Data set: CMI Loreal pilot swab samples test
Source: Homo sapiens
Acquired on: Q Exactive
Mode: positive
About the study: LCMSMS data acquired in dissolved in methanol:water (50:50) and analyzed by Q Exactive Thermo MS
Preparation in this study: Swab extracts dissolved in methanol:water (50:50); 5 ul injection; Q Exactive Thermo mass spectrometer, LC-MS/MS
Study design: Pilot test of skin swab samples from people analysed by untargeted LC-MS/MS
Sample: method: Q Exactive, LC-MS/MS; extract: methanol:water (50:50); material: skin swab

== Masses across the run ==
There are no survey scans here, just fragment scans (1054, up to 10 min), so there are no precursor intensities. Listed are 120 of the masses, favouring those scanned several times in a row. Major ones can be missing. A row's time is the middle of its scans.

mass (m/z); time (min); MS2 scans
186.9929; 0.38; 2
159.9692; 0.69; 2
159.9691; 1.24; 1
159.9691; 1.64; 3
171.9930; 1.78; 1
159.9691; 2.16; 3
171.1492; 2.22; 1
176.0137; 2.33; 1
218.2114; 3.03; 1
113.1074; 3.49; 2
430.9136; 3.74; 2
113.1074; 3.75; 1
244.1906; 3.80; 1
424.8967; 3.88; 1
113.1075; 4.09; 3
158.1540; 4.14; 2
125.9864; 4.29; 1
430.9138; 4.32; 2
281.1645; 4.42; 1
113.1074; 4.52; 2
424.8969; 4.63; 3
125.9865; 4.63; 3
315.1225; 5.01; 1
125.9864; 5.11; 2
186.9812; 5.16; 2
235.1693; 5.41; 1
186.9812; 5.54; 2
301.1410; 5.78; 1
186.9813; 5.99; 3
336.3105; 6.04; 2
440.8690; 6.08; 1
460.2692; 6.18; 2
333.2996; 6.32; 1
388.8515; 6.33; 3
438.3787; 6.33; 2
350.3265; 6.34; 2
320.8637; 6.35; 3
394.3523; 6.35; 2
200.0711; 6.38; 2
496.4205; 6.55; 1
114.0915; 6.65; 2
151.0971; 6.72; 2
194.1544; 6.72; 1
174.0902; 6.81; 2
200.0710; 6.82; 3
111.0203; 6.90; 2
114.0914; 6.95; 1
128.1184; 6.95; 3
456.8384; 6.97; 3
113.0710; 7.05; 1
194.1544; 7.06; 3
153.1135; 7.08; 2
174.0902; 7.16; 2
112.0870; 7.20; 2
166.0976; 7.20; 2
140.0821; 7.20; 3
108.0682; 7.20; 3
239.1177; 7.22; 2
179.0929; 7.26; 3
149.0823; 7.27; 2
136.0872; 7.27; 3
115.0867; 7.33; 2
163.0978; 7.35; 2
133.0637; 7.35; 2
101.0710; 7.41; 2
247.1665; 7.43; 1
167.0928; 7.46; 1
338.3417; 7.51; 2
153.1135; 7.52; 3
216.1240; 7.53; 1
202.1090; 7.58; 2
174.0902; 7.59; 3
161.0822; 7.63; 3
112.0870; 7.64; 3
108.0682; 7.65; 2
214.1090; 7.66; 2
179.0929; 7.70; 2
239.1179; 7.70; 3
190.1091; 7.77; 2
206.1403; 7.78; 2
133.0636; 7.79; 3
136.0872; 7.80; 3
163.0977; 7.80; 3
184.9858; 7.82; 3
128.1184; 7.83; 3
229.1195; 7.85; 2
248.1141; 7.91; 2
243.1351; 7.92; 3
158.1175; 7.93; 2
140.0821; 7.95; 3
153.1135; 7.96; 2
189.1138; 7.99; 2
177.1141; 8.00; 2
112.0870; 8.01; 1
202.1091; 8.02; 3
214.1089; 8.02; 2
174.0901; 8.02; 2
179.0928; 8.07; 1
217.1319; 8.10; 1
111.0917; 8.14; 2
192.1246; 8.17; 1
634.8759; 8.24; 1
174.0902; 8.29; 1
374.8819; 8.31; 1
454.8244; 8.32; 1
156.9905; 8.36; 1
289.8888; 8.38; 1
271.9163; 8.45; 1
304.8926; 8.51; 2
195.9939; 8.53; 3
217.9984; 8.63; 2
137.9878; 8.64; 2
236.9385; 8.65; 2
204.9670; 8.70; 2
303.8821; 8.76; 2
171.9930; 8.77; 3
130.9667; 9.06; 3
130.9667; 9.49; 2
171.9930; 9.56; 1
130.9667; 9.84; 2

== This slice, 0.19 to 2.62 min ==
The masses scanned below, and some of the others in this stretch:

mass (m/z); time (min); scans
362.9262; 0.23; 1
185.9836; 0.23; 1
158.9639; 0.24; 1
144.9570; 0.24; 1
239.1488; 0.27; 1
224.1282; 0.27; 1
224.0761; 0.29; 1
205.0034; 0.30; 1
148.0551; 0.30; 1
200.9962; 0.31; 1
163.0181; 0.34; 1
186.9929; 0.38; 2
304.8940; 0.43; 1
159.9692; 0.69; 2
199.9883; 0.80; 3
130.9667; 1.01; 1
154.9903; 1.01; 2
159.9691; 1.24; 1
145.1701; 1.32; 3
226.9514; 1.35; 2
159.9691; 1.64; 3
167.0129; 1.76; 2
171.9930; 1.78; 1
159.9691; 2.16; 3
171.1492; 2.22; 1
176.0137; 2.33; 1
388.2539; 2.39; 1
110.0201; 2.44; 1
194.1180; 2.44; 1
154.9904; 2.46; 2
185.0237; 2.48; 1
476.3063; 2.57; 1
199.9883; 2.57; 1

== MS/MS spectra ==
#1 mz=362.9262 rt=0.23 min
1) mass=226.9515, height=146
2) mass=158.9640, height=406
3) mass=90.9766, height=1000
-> Reads as salt cluster ion. (p = 0.94)

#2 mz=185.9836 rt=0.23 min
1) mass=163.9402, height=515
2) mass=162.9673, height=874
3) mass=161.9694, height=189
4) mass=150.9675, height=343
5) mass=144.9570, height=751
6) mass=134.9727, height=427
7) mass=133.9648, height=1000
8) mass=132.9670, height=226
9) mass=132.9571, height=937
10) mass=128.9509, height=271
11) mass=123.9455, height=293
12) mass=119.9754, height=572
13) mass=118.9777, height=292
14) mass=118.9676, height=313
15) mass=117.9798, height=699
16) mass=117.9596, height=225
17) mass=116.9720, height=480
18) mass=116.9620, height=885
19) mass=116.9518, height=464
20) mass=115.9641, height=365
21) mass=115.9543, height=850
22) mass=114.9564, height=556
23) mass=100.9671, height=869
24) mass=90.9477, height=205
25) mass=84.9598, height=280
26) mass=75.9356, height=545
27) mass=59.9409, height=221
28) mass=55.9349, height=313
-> Reads as inorganic or metal-containing ion. (p = 0.80)

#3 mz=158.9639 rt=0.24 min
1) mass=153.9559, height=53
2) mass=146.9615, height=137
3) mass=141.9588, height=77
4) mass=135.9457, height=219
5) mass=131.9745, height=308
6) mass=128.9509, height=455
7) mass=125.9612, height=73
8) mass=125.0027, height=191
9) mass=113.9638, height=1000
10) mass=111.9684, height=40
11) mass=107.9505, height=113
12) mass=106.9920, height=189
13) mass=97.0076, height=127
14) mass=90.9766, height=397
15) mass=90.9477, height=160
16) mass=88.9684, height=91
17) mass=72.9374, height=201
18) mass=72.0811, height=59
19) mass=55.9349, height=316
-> Reads as salt cluster ion. (p = 0.80)

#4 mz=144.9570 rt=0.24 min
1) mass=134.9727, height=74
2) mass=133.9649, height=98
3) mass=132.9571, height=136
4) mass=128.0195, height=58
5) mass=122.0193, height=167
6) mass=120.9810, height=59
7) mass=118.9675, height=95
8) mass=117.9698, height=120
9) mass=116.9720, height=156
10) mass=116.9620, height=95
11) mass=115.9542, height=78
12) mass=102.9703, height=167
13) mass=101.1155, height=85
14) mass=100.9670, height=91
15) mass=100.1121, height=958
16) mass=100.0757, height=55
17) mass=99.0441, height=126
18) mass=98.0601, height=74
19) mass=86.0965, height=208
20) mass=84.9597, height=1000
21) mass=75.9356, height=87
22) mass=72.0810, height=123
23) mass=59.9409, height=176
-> Reads as inorganic or metal-containing ion. (p = 0.80)

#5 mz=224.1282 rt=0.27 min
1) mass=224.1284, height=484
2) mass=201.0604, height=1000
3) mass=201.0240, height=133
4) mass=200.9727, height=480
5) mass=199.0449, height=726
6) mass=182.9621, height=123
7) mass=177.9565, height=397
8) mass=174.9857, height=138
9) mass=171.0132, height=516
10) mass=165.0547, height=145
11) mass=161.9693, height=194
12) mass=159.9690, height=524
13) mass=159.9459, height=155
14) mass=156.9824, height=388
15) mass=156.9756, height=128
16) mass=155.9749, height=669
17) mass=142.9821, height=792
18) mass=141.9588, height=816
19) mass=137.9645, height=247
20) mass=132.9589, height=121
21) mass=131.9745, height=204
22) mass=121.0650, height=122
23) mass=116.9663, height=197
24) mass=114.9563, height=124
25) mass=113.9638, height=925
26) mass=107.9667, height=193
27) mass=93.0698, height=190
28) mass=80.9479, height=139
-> Best ion formula, uncertain: C12H18NO3+. The call may need more than this one scan. Some main peaks are unassigned, so the spectrum may be mixed.

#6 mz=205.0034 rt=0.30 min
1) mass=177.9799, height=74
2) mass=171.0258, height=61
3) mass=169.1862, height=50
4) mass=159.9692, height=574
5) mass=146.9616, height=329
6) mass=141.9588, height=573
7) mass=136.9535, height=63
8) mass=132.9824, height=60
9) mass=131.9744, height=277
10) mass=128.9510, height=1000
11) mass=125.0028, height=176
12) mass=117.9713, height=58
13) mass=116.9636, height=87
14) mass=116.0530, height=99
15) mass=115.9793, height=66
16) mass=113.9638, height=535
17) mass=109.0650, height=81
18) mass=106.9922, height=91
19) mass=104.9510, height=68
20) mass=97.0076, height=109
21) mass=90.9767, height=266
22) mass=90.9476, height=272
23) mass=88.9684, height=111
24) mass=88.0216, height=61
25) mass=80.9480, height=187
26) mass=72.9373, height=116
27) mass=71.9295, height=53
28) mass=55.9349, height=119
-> Reads as inorganic or metal-containing ion. (p = 0.80)

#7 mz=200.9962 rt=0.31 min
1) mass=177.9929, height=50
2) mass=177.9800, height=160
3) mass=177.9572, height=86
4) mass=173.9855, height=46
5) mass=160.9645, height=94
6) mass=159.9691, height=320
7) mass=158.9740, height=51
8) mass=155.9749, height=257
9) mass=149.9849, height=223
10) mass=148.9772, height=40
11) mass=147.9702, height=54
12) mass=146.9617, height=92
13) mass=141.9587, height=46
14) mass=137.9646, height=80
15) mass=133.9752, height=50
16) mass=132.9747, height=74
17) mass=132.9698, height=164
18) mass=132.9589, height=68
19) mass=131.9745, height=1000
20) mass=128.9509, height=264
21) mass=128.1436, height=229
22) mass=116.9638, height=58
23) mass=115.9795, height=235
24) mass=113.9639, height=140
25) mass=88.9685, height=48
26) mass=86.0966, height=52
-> Reads as inorganic or metal-containing ion. (p = 0.80)

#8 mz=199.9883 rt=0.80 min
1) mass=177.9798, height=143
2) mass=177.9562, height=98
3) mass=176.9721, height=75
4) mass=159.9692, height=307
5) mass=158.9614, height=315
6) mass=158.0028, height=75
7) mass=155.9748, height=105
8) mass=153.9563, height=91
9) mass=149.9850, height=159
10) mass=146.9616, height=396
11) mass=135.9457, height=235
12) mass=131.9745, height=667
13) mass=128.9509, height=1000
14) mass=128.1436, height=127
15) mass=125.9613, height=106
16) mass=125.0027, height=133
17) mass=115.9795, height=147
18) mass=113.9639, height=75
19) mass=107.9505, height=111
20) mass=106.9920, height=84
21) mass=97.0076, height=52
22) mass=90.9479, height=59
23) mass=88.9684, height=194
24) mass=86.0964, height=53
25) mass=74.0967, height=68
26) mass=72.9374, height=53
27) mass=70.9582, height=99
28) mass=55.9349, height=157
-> Reads as inorganic or metal-containing ion. (p = 0.80)

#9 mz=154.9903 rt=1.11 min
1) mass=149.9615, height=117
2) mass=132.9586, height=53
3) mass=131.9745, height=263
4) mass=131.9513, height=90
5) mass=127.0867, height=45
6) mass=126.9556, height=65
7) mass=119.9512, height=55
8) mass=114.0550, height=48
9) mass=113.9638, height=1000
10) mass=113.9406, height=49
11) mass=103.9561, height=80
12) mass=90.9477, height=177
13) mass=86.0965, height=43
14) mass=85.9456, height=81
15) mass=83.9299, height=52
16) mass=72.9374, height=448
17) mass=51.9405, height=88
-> Reads as inorganic or metal-containing ion. (p = 0.80)

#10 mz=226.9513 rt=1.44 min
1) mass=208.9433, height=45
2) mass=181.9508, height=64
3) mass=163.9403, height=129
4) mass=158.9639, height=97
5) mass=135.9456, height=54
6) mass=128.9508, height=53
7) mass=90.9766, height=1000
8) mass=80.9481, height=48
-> Reads as salt cluster ion. (p = 0.80)

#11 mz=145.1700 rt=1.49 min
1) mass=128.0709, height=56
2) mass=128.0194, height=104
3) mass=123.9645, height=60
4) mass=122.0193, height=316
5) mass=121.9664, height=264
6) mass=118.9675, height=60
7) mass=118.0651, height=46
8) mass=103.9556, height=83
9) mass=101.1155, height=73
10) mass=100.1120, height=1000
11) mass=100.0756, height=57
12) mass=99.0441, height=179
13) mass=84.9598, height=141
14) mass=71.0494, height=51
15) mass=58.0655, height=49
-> Likely formula C8H20N2 ([M+H]+, ion C8H21N2+). Some main peaks are unassigned, so the spectrum may be mixed.

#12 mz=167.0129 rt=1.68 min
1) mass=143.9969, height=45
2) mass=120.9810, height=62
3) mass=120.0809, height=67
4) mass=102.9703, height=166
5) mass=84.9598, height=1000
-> Probably not a sample metabolite as such: calcium adduct ion, CaC5H7N2O2+. (p = 0.86)

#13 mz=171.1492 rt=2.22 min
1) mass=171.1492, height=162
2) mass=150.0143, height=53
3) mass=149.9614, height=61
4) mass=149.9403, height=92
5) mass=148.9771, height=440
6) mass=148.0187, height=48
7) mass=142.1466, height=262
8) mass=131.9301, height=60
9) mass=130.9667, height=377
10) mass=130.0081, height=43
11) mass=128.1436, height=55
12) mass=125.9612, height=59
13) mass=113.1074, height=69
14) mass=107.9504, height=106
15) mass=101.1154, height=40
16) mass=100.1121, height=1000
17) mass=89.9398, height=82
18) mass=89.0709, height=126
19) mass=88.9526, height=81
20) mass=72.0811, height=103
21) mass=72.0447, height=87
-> Likely formula C9H18N2O ([M+H]+, ion C9H19N2O+). (p = 0.81).
Peak formulas, by exact mass: 72.0447 C3H6NO+ (loss of C6H13N) | 72.0811 C4H10N+ (loss of C5H9NO) | 89.0709 C3H9N2O+ (loss of C6H10) | 100.1121 C6H14N+ (loss of C3H5NO) | 113.1074 C6H13N2+ (loss of C3H6O) | 128.1436 C8H18N+ (loss of HNCO) | 171.1492 C9H19N2O+ (precursor)

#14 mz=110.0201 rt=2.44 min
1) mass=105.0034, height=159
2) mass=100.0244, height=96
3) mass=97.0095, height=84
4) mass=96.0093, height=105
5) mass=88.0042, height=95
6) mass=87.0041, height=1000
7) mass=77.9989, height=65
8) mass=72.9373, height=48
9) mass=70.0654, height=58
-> Reads as inorganic or metal-containing ion. (p = 0.91)

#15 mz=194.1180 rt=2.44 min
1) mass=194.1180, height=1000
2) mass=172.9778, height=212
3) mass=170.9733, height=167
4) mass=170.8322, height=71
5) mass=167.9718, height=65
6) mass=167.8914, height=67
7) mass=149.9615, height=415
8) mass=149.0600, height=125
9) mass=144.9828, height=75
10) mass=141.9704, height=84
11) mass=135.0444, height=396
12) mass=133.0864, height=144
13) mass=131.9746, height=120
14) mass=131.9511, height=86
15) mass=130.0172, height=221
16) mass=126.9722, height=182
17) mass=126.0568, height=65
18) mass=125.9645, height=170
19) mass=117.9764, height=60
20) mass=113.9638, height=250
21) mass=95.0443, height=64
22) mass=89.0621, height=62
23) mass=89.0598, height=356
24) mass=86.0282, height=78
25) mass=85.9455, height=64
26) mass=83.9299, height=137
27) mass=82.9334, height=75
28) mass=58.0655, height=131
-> Best ion formula, uncertain: C11H16NO2+. The call may need more than this one scan. Some main peaks are unassigned, so the spectrum may be mixed.

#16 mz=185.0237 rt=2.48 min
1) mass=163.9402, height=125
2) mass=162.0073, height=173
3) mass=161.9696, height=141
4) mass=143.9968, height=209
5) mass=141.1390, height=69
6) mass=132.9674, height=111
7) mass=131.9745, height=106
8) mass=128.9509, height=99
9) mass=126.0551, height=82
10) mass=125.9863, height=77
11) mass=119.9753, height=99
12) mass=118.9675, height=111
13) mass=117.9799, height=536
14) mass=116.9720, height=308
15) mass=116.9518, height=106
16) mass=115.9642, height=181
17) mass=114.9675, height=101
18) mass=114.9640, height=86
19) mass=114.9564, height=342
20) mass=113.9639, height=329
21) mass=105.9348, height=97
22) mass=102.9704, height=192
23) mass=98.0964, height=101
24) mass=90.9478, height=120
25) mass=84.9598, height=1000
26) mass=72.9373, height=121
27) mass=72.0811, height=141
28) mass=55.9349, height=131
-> Reads as inorganic or metal-containing ion. (p = 0.80)

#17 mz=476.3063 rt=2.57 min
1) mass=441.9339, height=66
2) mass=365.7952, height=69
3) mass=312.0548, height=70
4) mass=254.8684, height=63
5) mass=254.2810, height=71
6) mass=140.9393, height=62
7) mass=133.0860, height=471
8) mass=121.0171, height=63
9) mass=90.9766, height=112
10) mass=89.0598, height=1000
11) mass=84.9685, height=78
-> Likely decaethylene glycol, OCCOCCOCCOCCOCCOCCOCCOCCOCCOCCO (C20H42O11, [M+NH4]+). (p = 0.85).
Ranked candidates for C20H42O11 [M+NH4]+: 0.85 decaethylene glycol, OCCOCCOCCOCCOCCOCCOCCOCCOCCOCCO | 0.04 COC(COCCOCCOCCOCCOCCOCCOCCOCCO)OC | 0.11 something else
Peak formulas, by exact mass: 89.0598 C4H9O2+ from *CCOCCO | 133.0860 C6H13O3+ from *CCOCCOCCO

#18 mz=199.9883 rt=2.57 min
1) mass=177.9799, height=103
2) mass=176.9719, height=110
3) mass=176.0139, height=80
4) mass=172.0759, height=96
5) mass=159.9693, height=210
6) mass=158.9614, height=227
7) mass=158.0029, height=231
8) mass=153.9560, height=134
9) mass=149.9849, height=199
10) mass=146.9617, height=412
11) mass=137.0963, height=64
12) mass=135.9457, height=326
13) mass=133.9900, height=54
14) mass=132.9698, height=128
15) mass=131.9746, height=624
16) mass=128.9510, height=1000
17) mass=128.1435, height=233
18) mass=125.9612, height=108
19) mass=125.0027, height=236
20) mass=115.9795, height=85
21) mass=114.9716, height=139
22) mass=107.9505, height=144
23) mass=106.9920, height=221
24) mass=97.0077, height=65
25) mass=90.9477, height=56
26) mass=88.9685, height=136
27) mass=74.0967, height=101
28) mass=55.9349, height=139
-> Reads as inorganic or metal-containing ion. (p = 0.80)

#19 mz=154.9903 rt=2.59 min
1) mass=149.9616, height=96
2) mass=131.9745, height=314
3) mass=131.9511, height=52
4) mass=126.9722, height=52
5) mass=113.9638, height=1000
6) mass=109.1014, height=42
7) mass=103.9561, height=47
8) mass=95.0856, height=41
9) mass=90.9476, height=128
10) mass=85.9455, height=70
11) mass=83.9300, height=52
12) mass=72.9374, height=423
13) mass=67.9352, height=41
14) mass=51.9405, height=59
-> Reads as inorganic or metal-containing ion. (p = 0.80)

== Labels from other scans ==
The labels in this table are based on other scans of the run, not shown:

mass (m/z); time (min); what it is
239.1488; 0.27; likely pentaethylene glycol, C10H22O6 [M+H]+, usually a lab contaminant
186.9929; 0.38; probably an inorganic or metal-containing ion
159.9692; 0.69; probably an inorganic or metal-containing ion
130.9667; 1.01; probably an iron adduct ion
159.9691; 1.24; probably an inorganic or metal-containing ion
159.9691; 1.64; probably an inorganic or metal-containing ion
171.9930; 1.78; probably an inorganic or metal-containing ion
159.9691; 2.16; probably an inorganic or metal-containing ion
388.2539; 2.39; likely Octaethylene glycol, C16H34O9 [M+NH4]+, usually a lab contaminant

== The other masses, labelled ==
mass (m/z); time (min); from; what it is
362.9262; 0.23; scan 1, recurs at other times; probably a salt cluster ion (perhaps background, or a peak's tail)
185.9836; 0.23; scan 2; probably an inorganic or metal-containing ion
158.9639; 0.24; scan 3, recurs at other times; probably a salt cluster ion (perhaps background, or a peak's tail)
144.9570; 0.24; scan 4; probably an inorganic or metal-containing ion
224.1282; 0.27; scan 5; tentatively C12H18NO3+ (the spectrum may be mixed)
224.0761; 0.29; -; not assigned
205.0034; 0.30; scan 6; probably an inorganic or metal-containing ion
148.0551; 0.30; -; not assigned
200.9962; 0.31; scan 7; probably an inorganic or metal-containing ion
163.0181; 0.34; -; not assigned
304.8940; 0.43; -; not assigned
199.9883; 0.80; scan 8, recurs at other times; probably an inorganic or metal-containing ion (perhaps background, or a peak's tail)
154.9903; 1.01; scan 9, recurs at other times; probably an inorganic or metal-containing ion (perhaps background, or a peak's tail)
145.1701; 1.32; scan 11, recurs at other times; probably C8H20N2 [M+H]+ (the spectrum may be mixed) (perhaps background, or a peak's tail)
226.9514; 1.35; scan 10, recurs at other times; probably a salt cluster ion (perhaps background, or a peak's tail)
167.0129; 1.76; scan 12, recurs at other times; probably a calcium adduct ion (perhaps background, or a peak's tail)
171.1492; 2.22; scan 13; probably C9H18N2O [M+H]+
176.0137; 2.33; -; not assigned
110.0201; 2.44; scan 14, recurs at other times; probably an inorganic or metal-containing ion (perhaps background, or a peak's tail)
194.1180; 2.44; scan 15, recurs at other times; tentatively C11H16NO2+ (the spectrum may be mixed) (perhaps background, or a peak's tail)
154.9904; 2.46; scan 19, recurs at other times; probably an inorganic or metal-containing ion (perhaps background, or a peak's tail)
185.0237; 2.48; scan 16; probably an inorganic or metal-containing ion
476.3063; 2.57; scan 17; likely decaethylene glycol, C20H42O11 [M+NH4]+, usually a lab contaminant
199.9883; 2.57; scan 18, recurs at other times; probably an inorganic or metal-containing ion (perhaps background, or a peak's tail)